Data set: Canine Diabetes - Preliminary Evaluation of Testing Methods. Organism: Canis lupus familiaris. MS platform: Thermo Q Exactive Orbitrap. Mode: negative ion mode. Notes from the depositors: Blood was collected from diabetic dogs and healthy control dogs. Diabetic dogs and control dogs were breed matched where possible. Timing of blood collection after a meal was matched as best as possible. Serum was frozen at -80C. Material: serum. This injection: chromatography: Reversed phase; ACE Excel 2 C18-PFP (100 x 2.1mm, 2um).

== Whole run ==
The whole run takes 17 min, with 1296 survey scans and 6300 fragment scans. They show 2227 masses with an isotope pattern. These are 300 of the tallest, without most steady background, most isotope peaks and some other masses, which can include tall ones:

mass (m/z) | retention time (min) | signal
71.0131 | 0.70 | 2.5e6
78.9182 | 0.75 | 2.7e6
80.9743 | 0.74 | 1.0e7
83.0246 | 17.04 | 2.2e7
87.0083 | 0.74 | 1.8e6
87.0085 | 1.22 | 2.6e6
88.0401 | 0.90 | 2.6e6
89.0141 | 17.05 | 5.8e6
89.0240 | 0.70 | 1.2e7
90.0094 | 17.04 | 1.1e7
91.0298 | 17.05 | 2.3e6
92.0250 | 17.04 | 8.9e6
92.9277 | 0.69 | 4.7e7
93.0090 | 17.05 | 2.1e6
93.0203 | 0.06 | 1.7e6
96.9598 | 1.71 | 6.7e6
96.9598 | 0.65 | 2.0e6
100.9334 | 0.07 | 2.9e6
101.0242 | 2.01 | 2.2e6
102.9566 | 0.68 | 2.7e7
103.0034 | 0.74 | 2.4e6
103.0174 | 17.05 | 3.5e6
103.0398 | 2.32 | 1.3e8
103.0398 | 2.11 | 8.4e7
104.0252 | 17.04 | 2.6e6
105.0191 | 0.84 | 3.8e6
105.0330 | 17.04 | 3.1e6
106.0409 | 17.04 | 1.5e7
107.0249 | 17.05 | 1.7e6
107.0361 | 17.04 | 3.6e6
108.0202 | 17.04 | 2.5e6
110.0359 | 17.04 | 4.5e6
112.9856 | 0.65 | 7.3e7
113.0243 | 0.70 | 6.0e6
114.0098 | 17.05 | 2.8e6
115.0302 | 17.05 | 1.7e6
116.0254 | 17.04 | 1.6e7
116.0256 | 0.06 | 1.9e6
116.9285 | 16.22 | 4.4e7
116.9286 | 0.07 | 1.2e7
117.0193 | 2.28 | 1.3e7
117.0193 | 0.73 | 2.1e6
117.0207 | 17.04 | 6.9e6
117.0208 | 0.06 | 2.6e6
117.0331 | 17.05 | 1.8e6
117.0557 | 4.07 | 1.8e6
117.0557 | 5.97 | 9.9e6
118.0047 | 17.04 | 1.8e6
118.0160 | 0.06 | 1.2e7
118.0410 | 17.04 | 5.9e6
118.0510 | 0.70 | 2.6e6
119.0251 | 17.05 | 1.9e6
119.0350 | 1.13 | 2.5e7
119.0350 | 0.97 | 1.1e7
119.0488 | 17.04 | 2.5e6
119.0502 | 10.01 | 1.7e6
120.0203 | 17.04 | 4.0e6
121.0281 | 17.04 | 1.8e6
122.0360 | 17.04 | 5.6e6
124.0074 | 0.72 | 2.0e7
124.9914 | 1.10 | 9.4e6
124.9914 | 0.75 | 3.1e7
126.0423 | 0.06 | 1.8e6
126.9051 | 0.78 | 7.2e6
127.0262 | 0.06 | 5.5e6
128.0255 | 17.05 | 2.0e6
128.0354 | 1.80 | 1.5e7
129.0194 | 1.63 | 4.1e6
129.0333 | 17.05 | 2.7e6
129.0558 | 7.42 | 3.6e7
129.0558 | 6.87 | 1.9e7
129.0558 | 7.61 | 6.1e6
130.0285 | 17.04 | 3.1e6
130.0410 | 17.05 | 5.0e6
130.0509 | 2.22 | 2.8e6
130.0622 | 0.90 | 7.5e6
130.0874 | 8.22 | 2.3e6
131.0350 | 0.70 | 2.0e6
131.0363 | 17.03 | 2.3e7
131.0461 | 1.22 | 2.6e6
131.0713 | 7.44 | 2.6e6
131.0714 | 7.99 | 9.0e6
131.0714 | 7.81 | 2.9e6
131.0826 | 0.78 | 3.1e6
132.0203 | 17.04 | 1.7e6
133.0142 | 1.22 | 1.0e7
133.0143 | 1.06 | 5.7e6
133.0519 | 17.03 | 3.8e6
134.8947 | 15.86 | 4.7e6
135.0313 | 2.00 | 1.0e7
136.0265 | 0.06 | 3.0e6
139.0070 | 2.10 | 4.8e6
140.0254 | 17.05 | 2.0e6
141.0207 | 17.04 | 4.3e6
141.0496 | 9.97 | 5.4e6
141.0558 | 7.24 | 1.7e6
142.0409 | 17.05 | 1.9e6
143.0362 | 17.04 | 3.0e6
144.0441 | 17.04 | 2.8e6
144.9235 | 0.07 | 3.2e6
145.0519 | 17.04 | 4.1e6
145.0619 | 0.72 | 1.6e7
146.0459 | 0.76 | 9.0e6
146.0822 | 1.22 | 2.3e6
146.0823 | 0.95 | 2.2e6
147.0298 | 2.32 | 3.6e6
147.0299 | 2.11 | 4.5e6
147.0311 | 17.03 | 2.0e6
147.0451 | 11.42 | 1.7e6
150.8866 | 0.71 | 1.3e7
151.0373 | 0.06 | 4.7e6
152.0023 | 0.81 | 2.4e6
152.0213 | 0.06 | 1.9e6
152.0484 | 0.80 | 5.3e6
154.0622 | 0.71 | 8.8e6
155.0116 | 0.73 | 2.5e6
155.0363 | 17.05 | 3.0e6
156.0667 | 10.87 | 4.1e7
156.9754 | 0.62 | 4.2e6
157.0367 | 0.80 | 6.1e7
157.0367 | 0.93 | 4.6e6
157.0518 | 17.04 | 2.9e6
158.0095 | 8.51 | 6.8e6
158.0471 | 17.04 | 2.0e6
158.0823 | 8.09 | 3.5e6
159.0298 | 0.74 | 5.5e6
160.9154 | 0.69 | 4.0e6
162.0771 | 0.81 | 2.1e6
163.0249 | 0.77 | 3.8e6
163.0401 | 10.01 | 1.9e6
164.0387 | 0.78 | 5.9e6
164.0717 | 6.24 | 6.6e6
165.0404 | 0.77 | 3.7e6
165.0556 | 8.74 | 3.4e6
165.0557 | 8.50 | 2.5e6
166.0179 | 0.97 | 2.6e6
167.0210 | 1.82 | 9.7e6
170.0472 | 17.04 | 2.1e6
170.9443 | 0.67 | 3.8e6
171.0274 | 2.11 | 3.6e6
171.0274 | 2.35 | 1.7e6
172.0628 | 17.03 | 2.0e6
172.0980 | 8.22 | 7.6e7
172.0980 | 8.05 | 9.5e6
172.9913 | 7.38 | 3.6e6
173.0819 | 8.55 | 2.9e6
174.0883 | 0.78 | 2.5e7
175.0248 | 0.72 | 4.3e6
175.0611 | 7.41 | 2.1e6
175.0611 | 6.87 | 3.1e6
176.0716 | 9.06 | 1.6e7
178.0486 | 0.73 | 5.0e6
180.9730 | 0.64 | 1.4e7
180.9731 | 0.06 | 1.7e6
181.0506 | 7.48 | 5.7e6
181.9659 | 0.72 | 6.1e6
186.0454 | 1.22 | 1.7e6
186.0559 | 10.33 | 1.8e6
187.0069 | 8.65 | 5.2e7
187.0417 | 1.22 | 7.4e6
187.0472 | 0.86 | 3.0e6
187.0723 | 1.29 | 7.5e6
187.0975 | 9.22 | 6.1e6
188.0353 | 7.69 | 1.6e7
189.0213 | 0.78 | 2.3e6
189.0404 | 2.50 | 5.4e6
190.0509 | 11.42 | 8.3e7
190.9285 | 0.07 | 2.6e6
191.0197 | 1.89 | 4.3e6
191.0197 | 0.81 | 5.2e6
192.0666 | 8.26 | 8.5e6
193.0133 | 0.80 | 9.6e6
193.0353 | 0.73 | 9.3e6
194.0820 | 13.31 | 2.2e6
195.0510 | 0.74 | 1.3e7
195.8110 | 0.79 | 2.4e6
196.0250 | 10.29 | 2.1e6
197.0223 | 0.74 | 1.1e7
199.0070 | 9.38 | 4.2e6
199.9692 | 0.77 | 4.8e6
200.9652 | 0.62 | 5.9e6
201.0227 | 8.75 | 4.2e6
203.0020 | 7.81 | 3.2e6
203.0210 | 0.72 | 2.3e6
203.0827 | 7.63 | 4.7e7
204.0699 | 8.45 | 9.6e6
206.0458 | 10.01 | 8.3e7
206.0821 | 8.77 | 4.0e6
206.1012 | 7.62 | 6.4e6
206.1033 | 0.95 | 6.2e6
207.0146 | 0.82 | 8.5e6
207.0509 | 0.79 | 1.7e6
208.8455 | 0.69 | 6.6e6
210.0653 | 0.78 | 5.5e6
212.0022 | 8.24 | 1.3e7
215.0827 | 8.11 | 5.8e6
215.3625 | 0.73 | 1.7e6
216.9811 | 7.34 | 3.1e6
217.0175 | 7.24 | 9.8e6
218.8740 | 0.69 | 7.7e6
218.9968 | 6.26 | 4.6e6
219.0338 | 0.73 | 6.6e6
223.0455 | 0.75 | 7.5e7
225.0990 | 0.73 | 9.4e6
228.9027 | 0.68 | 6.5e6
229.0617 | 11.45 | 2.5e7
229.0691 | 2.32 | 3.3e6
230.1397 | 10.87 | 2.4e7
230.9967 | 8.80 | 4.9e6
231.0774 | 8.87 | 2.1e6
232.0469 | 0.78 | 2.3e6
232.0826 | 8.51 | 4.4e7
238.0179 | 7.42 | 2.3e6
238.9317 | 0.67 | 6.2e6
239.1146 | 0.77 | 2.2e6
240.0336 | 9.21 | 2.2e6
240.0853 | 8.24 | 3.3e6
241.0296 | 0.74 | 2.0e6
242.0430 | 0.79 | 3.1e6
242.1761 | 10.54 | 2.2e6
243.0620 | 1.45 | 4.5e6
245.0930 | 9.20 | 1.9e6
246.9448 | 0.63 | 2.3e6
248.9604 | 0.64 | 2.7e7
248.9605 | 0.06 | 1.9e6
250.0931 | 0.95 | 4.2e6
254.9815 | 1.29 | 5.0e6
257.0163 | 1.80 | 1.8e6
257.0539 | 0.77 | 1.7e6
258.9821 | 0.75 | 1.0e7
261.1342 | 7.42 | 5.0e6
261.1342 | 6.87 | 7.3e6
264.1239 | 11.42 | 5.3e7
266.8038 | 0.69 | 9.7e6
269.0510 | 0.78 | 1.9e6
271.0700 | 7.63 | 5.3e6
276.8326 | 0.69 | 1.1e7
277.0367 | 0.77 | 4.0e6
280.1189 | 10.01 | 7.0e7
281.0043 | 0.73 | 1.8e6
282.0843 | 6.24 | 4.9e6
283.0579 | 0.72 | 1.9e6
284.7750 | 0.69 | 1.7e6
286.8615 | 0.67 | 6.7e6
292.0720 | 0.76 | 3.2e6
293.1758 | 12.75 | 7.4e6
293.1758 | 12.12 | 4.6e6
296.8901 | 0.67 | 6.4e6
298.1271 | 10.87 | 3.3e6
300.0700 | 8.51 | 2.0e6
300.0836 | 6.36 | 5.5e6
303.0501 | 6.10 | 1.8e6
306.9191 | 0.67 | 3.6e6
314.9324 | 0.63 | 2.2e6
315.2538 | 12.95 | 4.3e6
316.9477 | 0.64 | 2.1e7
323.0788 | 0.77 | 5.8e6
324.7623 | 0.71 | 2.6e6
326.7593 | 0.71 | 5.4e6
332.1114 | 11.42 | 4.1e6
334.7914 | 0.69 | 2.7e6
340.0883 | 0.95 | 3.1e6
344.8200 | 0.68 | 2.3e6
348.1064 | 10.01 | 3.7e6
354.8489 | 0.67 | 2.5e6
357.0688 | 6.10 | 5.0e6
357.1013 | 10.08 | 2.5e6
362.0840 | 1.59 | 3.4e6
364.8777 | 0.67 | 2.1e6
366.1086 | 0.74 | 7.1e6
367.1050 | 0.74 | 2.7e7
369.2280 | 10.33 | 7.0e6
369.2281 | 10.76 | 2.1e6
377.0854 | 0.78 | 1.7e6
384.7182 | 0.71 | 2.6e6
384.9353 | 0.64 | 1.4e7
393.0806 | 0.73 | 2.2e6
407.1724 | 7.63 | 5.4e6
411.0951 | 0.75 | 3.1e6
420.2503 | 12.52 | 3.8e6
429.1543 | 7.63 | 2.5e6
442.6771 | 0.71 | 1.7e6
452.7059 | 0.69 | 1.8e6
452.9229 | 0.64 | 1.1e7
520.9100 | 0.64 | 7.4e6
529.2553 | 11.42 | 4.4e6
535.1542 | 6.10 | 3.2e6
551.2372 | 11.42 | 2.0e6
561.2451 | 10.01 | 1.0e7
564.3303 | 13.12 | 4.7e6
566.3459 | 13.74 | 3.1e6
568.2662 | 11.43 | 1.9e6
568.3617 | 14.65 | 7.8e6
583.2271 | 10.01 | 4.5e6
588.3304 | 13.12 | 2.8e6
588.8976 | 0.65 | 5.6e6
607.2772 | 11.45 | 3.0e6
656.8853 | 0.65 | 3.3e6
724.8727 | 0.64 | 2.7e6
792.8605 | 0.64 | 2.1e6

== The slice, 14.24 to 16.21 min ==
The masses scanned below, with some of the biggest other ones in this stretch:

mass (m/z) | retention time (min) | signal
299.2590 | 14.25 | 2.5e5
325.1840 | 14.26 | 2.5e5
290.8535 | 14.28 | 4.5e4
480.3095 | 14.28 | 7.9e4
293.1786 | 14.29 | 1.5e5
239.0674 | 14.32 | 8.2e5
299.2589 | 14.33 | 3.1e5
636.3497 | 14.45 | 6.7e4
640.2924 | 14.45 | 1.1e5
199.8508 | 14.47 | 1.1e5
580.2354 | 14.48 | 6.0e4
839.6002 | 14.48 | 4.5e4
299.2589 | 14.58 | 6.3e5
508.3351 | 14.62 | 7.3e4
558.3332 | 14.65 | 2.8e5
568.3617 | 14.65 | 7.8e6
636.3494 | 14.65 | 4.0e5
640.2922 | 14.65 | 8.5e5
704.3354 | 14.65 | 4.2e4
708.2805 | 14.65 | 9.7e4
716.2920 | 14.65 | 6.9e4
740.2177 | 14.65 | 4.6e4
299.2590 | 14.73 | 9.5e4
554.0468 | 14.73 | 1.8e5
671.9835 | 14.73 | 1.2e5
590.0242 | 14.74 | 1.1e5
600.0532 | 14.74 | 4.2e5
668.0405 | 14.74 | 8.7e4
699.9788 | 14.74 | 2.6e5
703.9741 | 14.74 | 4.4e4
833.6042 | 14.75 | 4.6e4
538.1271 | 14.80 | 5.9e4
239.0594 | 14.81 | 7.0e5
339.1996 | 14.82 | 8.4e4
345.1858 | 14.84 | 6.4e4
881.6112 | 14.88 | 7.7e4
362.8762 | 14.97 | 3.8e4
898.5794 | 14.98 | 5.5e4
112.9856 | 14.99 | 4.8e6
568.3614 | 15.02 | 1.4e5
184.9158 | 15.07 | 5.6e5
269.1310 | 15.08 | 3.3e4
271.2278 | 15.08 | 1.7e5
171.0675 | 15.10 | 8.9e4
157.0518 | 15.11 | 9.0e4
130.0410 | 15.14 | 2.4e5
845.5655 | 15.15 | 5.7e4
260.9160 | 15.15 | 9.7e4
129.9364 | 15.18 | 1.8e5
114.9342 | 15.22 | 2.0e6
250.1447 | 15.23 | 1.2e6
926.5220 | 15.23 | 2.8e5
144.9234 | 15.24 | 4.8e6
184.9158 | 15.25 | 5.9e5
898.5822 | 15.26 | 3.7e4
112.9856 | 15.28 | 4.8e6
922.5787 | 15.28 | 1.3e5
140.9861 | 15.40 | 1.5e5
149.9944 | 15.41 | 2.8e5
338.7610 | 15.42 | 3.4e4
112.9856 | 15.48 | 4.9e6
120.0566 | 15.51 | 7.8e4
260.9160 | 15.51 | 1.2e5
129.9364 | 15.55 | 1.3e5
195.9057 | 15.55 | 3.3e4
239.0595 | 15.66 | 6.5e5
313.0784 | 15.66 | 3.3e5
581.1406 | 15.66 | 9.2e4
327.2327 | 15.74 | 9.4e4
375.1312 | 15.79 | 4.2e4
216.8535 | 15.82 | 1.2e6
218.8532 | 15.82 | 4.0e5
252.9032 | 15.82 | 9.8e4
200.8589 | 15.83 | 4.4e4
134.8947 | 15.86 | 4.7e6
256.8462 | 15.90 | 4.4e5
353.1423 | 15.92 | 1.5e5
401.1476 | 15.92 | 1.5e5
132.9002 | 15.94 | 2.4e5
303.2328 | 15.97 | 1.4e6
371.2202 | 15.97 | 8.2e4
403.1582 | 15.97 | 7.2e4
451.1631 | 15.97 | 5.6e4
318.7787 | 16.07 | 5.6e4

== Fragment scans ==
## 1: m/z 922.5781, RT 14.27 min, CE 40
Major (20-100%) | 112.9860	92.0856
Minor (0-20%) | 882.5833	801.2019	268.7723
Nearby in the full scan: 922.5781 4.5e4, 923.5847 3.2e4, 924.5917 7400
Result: Tentative composition C48H86NNaO12P-. This ion alone may not settle the call. Confidence 0.50.
Fragment ions:
112.9860 C2H2NaO4-

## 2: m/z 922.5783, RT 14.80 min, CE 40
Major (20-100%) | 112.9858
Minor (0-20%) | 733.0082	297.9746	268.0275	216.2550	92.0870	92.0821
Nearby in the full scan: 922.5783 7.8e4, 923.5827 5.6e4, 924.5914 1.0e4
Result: Tentative composition C48H86NNaO12P-. This ion alone may not settle the call. Confidence 0.63.
Fragment ions:
112.9858 C2H2NaO4-

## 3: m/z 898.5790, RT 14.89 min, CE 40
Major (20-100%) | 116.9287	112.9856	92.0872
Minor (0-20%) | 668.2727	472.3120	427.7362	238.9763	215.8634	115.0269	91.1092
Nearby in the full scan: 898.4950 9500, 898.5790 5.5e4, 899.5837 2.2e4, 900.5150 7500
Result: Tentative composition C48H85NO12P-. This ion alone may not settle the call. Much of the strong signal is not assigned to this ion.

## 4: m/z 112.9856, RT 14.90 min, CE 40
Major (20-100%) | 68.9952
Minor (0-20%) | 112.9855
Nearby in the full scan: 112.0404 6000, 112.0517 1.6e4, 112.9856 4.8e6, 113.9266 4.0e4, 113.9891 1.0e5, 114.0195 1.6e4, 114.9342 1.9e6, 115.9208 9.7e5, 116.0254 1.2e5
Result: Likely Trifluoroacetic acid, O=C(O)C(F)(F)F (C2HF3O2, [M-H]-). Confidence 0.77. Class: Carboxylic acids and derivatives. This scan alone may not settle the call.
Fragment ions:
68.9952 CF3- loss of CO2
112.9855 precursor
Ranked candidates for C2HF3O2 [M-H]-:
Trifluoroacetic acid, O=C(O)C(F)(F)F: 77%
not listed: 23%

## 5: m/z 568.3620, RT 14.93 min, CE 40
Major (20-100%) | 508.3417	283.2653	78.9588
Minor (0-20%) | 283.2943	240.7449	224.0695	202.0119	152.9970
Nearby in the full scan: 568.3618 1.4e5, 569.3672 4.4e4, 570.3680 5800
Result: LPC 18:0, C26H54NO7P, [M+HCOO]-; lysophosphatidylcholine by its class-specific fragments.
Fragment ions:
78.9588 O3P-
224.0695 C7H15NO5P-
283.2653 C18H35O2-
508.3417 C25H51NO7P- loss of C2H4O2

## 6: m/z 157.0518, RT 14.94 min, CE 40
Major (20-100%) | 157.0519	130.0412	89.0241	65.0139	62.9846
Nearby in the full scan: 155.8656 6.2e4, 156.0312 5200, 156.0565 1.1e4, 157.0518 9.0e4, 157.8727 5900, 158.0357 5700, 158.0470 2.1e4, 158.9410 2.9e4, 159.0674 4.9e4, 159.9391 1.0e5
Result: Likely formula C8H6N4 ([M-H]-, ion C8H5N4-). Confidence 0.94.
Fragment ions:
65.0139 C3HN2- loss of C5H4N2
130.0412 C7H4N3- loss of HCN
157.0519 precursor
Ranked candidates for C8H6N4 [M-H]-:
5,6-dimethylpyrazine-2,3-dicarbonitrile, Cc1nc(C#N)c(C#N)nc1C: 37%
C1=Cn2ncc3nccc(c32)N1: 5%
not listed: 58%

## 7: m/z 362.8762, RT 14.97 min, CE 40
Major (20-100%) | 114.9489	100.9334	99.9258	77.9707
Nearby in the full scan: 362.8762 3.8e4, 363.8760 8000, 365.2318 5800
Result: Reads as inorganic or metal-containing ion. Confidence 0.65.

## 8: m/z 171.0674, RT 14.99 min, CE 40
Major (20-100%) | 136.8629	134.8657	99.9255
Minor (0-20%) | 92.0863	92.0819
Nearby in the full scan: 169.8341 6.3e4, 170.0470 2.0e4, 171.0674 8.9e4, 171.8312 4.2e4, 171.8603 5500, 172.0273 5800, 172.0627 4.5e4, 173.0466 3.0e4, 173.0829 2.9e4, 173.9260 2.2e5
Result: Reads as inorganic or metal-containing ion. Confidence 0.80.

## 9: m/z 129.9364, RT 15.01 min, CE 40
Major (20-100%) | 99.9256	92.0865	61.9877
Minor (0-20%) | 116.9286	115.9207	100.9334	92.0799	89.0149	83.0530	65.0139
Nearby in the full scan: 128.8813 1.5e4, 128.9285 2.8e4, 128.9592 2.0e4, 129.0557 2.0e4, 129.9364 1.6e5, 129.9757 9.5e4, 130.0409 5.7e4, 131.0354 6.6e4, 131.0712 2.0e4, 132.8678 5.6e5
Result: Reads as inorganic or metal-containing ion. Confidence 0.80.

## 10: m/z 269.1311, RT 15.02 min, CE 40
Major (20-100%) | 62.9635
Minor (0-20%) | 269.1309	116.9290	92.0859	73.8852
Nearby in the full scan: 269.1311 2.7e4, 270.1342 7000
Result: Likely formula C14H23O3P ([M-H]-, ion C14H22O3P-). This scan alone may not settle the call. Confidence 0.78.

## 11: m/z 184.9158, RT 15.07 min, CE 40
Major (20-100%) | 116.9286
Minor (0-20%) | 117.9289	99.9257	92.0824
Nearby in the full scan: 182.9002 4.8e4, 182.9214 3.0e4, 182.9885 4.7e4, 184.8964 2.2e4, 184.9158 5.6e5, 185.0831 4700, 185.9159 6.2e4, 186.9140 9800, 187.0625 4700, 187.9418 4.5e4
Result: Reads as inorganic or metal-containing ion. Confidence 0.80.

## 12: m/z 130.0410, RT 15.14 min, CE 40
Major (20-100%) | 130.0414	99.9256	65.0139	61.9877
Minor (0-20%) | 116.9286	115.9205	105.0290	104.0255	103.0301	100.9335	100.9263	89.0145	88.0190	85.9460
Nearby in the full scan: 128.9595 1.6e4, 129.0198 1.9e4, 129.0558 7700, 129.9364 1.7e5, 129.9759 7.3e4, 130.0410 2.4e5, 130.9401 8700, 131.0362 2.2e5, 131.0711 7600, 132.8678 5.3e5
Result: Tentative composition C7H4N3-. Much of the strong signal is not assigned to this ion.

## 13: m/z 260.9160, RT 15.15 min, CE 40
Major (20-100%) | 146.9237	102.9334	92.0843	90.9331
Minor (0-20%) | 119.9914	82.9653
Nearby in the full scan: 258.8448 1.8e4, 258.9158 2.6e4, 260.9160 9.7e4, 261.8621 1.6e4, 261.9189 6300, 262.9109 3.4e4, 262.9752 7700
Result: Reads as inorganic or metal-containing ion. Confidence 0.80.

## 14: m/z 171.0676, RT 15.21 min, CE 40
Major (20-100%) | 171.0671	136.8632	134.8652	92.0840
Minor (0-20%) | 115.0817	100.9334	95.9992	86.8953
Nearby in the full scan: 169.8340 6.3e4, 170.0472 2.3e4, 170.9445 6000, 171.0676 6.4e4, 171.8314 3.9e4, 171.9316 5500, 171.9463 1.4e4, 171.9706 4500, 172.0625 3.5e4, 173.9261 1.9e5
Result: Reads as inorganic or metal-containing ion. Confidence 0.80.

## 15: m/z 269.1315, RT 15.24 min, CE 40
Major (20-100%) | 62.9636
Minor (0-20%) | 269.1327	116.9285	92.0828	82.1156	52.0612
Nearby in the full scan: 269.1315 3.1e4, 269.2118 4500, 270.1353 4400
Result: Likely formula C14H23O3P ([M-H]-, ion C14H22O3P-). This scan alone may not settle the call. Confidence 0.78.

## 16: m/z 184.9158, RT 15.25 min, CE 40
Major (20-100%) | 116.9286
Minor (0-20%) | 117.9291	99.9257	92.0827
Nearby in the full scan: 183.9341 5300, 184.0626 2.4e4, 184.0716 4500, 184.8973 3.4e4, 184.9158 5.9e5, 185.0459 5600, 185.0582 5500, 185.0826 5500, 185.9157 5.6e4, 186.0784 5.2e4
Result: Reads as inorganic or metal-containing ion. Confidence 0.80.

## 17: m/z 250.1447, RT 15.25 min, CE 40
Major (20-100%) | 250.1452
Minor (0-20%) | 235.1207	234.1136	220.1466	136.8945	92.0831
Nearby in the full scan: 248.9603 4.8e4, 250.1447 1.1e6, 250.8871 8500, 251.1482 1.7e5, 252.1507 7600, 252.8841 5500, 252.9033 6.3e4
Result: Likely 2,6-Di-tert-butyl-4-nitrophenol, CC(C)(C)c1cc([N+](=O)[O-])cc(C(C)(C)C)c1O (C14H21NO3, [M-H]-). Confidence 0.83. Class: Benzene and substituted derivatives.
Fragment ions:
234.1136 C13H16NO3- loss of CH4
235.1207 C13H17NO3-•
250.1452 precursor
Ranked candidates for C14H21NO3 [M-H]-:
2,6-Di-tert-butyl-4-nitrophenol, CC(C)(C)c1cc([N+](=O)[O-])cc(C(C)(C)C)c1O: 83%
2,4-di-tert-butyl-6-nitrophenol, CC(C)(C)c1cc([N+](=O)[O-])c(O)c(C(C)(C)C)c1: 11%
not listed: 6%

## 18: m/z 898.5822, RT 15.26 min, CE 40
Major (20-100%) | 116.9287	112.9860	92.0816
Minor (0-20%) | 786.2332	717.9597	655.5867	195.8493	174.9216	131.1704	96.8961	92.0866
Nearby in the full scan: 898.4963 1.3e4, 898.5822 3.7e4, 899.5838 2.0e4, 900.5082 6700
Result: Ion formula C48H85NO12P-; adduct and structure open. This ion alone may not settle the call. Much of the strong signal is not assigned to this ion.

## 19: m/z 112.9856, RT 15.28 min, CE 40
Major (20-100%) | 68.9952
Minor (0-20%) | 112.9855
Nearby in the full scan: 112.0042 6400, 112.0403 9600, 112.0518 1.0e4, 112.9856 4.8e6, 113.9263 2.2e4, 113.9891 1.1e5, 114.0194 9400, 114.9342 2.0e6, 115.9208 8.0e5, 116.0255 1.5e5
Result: Likely Trifluoroacetic acid, O=C(O)C(F)(F)F (C2HF3O2, [M-H]-). Confidence 0.81. Class: Carboxylic acids and derivatives.
Fragment ions:
68.9952 CF3- loss of CO2
112.9855 precursor
Ranked candidates for C2HF3O2 [M-H]-:
Trifluoroacetic acid, O=C(O)C(F)(F)F: 81%
not listed: 19%

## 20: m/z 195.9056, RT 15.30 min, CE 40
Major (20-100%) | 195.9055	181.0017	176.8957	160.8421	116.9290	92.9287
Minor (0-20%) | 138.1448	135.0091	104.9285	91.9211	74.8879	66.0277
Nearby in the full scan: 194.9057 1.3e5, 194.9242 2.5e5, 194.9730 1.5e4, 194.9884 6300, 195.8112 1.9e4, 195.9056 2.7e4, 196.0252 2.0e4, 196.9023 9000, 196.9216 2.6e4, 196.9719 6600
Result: Reads as inorganic or metal-containing ion. Confidence 0.80. The spectrum may be mixed.

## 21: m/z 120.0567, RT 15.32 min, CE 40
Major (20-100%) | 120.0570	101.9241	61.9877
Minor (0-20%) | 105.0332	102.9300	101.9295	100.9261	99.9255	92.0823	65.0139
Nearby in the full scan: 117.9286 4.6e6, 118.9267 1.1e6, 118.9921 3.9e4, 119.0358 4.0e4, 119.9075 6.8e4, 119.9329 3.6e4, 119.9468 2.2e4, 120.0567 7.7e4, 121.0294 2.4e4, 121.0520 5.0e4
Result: Reads as inorganic or metal-containing ion. Confidence 0.80. The spectrum may be mixed.

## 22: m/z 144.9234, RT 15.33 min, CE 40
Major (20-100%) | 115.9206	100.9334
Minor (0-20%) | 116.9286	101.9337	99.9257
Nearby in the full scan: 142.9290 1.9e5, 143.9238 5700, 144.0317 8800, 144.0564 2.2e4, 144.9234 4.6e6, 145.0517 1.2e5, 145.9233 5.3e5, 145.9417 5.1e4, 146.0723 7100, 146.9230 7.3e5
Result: Reads as inorganic or metal-containing ion. Confidence 0.80.

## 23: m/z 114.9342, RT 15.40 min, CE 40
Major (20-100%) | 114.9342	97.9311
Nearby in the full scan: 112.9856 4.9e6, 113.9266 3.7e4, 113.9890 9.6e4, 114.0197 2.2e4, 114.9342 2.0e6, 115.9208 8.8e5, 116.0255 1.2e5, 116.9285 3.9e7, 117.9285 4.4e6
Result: Reads as inorganic or metal-containing ion. This scan alone may not settle the call. Confidence 0.78.

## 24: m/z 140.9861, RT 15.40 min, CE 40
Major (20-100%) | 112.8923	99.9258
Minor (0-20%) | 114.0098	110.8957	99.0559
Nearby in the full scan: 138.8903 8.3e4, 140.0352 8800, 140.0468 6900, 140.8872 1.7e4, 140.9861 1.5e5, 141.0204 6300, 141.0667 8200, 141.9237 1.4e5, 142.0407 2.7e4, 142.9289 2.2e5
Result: Reads as inorganic or metal-containing ion. Confidence 0.80.

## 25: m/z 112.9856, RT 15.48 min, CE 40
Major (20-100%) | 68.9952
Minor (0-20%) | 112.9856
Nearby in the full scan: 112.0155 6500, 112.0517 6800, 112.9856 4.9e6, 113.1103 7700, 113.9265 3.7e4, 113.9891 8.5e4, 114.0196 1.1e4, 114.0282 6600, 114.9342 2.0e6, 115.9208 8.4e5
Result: Likely Trifluoroacetic acid, O=C(O)C(F)(F)F (C2HF3O2, [M-H]-). Confidence 0.81.
Fragment ions:
68.9952 CF3- loss of CO2
112.9856 precursor
Ranked candidates for C2HF3O2 [M-H]-:
Trifluoroacetic acid, O=C(O)C(F)(F)F: 81%
not listed: 19%

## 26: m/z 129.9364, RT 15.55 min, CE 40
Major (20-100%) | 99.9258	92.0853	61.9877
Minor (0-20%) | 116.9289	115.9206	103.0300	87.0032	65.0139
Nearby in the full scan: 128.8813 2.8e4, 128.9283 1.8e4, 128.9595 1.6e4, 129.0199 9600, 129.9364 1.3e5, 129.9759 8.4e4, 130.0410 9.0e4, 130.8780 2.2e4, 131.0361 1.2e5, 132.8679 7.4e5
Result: Reads as inorganic or metal-containing ion. Confidence 0.80. The spectrum may be mixed.

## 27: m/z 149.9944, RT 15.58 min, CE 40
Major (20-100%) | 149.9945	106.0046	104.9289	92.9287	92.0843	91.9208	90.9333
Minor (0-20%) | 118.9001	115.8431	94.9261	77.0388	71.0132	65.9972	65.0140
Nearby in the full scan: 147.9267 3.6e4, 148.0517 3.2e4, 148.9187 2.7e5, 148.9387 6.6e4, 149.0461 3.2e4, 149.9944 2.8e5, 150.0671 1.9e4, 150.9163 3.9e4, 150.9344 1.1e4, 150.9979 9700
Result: Reads as inorganic or metal-containing ion. This scan alone may not settle the call. Confidence 0.78.

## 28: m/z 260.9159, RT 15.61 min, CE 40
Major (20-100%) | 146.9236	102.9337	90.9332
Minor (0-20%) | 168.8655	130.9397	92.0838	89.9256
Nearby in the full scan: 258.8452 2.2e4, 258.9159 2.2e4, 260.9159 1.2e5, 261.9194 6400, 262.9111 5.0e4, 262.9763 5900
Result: Reads as inorganic or metal-containing ion. Confidence 0.80.

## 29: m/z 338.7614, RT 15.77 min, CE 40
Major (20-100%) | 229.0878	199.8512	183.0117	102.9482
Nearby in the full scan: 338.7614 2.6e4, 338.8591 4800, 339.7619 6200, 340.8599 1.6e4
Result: Reads as inorganic or metal-containing ion. This scan alone may not settle the call. Confidence 0.76.

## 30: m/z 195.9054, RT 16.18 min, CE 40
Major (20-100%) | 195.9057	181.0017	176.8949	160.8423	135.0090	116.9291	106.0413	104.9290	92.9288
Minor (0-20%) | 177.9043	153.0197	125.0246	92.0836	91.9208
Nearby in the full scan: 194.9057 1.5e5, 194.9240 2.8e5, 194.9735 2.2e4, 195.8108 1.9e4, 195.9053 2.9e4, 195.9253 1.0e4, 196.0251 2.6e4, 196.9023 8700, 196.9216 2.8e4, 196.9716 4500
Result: Reads as inorganic or metal-containing ion. Confidence 0.80. The spectrum may be mixed.

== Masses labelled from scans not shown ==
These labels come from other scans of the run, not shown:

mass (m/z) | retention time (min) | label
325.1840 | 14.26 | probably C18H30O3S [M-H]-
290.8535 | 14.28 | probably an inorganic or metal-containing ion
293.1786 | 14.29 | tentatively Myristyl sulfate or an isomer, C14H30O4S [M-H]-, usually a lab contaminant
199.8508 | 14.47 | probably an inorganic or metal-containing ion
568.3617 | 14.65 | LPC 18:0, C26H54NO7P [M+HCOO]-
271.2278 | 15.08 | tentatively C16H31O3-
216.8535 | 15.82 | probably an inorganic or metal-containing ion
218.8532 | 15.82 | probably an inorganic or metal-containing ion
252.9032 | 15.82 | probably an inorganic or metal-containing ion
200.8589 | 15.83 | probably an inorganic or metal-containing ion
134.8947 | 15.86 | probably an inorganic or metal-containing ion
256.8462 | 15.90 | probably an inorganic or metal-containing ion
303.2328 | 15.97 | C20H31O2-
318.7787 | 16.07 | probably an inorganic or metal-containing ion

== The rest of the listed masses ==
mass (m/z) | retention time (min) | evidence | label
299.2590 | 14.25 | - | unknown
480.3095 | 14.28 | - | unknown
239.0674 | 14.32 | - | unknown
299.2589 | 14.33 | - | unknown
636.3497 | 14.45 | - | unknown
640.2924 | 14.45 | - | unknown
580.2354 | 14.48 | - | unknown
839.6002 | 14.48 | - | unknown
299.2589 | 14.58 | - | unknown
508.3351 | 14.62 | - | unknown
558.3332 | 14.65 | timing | probably [M+Cl]- of the molecule that gives 568.3617 (LPC 18:0)
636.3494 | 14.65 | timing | probably [M+HCOO+HCOONa]- of the molecule that gives 568.3617 (LPC 18:0)
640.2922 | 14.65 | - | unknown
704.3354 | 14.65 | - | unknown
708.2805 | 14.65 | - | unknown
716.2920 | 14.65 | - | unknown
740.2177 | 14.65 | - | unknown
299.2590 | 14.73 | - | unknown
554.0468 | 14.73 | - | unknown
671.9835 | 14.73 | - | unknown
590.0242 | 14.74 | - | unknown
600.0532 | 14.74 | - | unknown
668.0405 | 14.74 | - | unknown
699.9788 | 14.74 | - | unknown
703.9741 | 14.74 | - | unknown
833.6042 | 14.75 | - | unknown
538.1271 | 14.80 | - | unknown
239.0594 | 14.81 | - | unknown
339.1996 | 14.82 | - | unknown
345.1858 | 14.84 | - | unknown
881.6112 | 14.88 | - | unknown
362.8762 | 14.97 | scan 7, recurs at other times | probably an inorganic or metal-containing ion (perhaps background, or a peak's tail)
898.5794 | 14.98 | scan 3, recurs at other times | tentatively C48H85NO12P- (the spectrum may be mixed) (perhaps background, or a peak's tail)
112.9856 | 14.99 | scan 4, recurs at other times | likely Trifluoroacetic acid, C2HF3O2 [M-H]-, usually a lab contaminant (perhaps background, or a peak's tail)
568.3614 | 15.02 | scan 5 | LPC 18:0, C26H54NO7P [M+HCOO]-
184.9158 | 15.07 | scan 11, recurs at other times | probably an inorganic or metal-containing ion (perhaps background, or a peak's tail)
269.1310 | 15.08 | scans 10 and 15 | probably C14H23O3P [M-H]-
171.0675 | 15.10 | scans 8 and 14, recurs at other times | probably an inorganic or metal-containing ion (perhaps background, or a peak's tail)
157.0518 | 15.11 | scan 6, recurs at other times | probably C8H6N4 [M-H]- (perhaps background, or a peak's tail)
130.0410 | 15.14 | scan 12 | tentatively C7H4N3- (the spectrum may be mixed)
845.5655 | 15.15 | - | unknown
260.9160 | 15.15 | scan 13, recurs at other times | probably an inorganic or metal-containing ion (perhaps background, or a peak's tail)
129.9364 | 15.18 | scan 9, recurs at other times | probably an inorganic or metal-containing ion (perhaps background, or a peak's tail)
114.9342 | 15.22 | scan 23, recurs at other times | probably an inorganic or metal-containing ion (perhaps background, or a peak's tail)
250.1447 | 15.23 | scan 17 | likely 2,6-Di-tert-butyl-4-nitrophenol, C14H21NO3 [M-H]-, usually a lab contaminant
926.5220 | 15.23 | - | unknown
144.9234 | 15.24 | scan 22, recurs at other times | probably an inorganic or metal-containing ion (perhaps background, or a peak's tail)
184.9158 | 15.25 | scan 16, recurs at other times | probably an inorganic or metal-containing ion (perhaps background, or a peak's tail)
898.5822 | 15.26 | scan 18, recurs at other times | probably C48H85NO12P- (the spectrum may be mixed) (perhaps background, or a peak's tail)
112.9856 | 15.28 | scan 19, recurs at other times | likely Trifluoroacetic acid, C2HF3O2 [M-H]-, usually a lab contaminant (perhaps background, or a peak's tail)
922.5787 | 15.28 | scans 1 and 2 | tentatively C48H86NNaO12P-
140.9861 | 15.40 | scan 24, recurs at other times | probably an inorganic or metal-containing ion (perhaps background, or a peak's tail)
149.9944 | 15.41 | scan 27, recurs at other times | probably an inorganic or metal-containing ion (perhaps background, or a peak's tail)
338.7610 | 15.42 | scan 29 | probably an inorganic or metal-containing ion
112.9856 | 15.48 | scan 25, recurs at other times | likely Trifluoroacetic acid, C2HF3O2 [M-H]-, usually a lab contaminant (perhaps background, or a peak's tail)
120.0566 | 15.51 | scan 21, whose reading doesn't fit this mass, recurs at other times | unknown (perhaps background, or a peak's tail)
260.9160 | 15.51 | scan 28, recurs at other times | probably an inorganic or metal-containing ion (perhaps background, or a peak's tail)
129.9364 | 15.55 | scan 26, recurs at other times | probably an inorganic or metal-containing ion (perhaps background, or a peak's tail)
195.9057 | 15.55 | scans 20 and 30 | probably an inorganic or metal-containing ion
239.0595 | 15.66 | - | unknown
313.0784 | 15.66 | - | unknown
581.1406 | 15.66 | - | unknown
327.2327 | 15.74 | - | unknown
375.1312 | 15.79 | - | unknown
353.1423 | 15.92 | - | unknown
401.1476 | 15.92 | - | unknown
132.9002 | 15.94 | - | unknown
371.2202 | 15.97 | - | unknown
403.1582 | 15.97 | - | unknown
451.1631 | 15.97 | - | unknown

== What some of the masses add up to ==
- At 14.65 min, 3 masses probably come from one molecule, LPC 18:0 (C26H54NO7P): 568.3617 [M+HCOO]-, 558.3332 [M+Cl]- and 636.3494 [M+HCOO+HCOONa]-.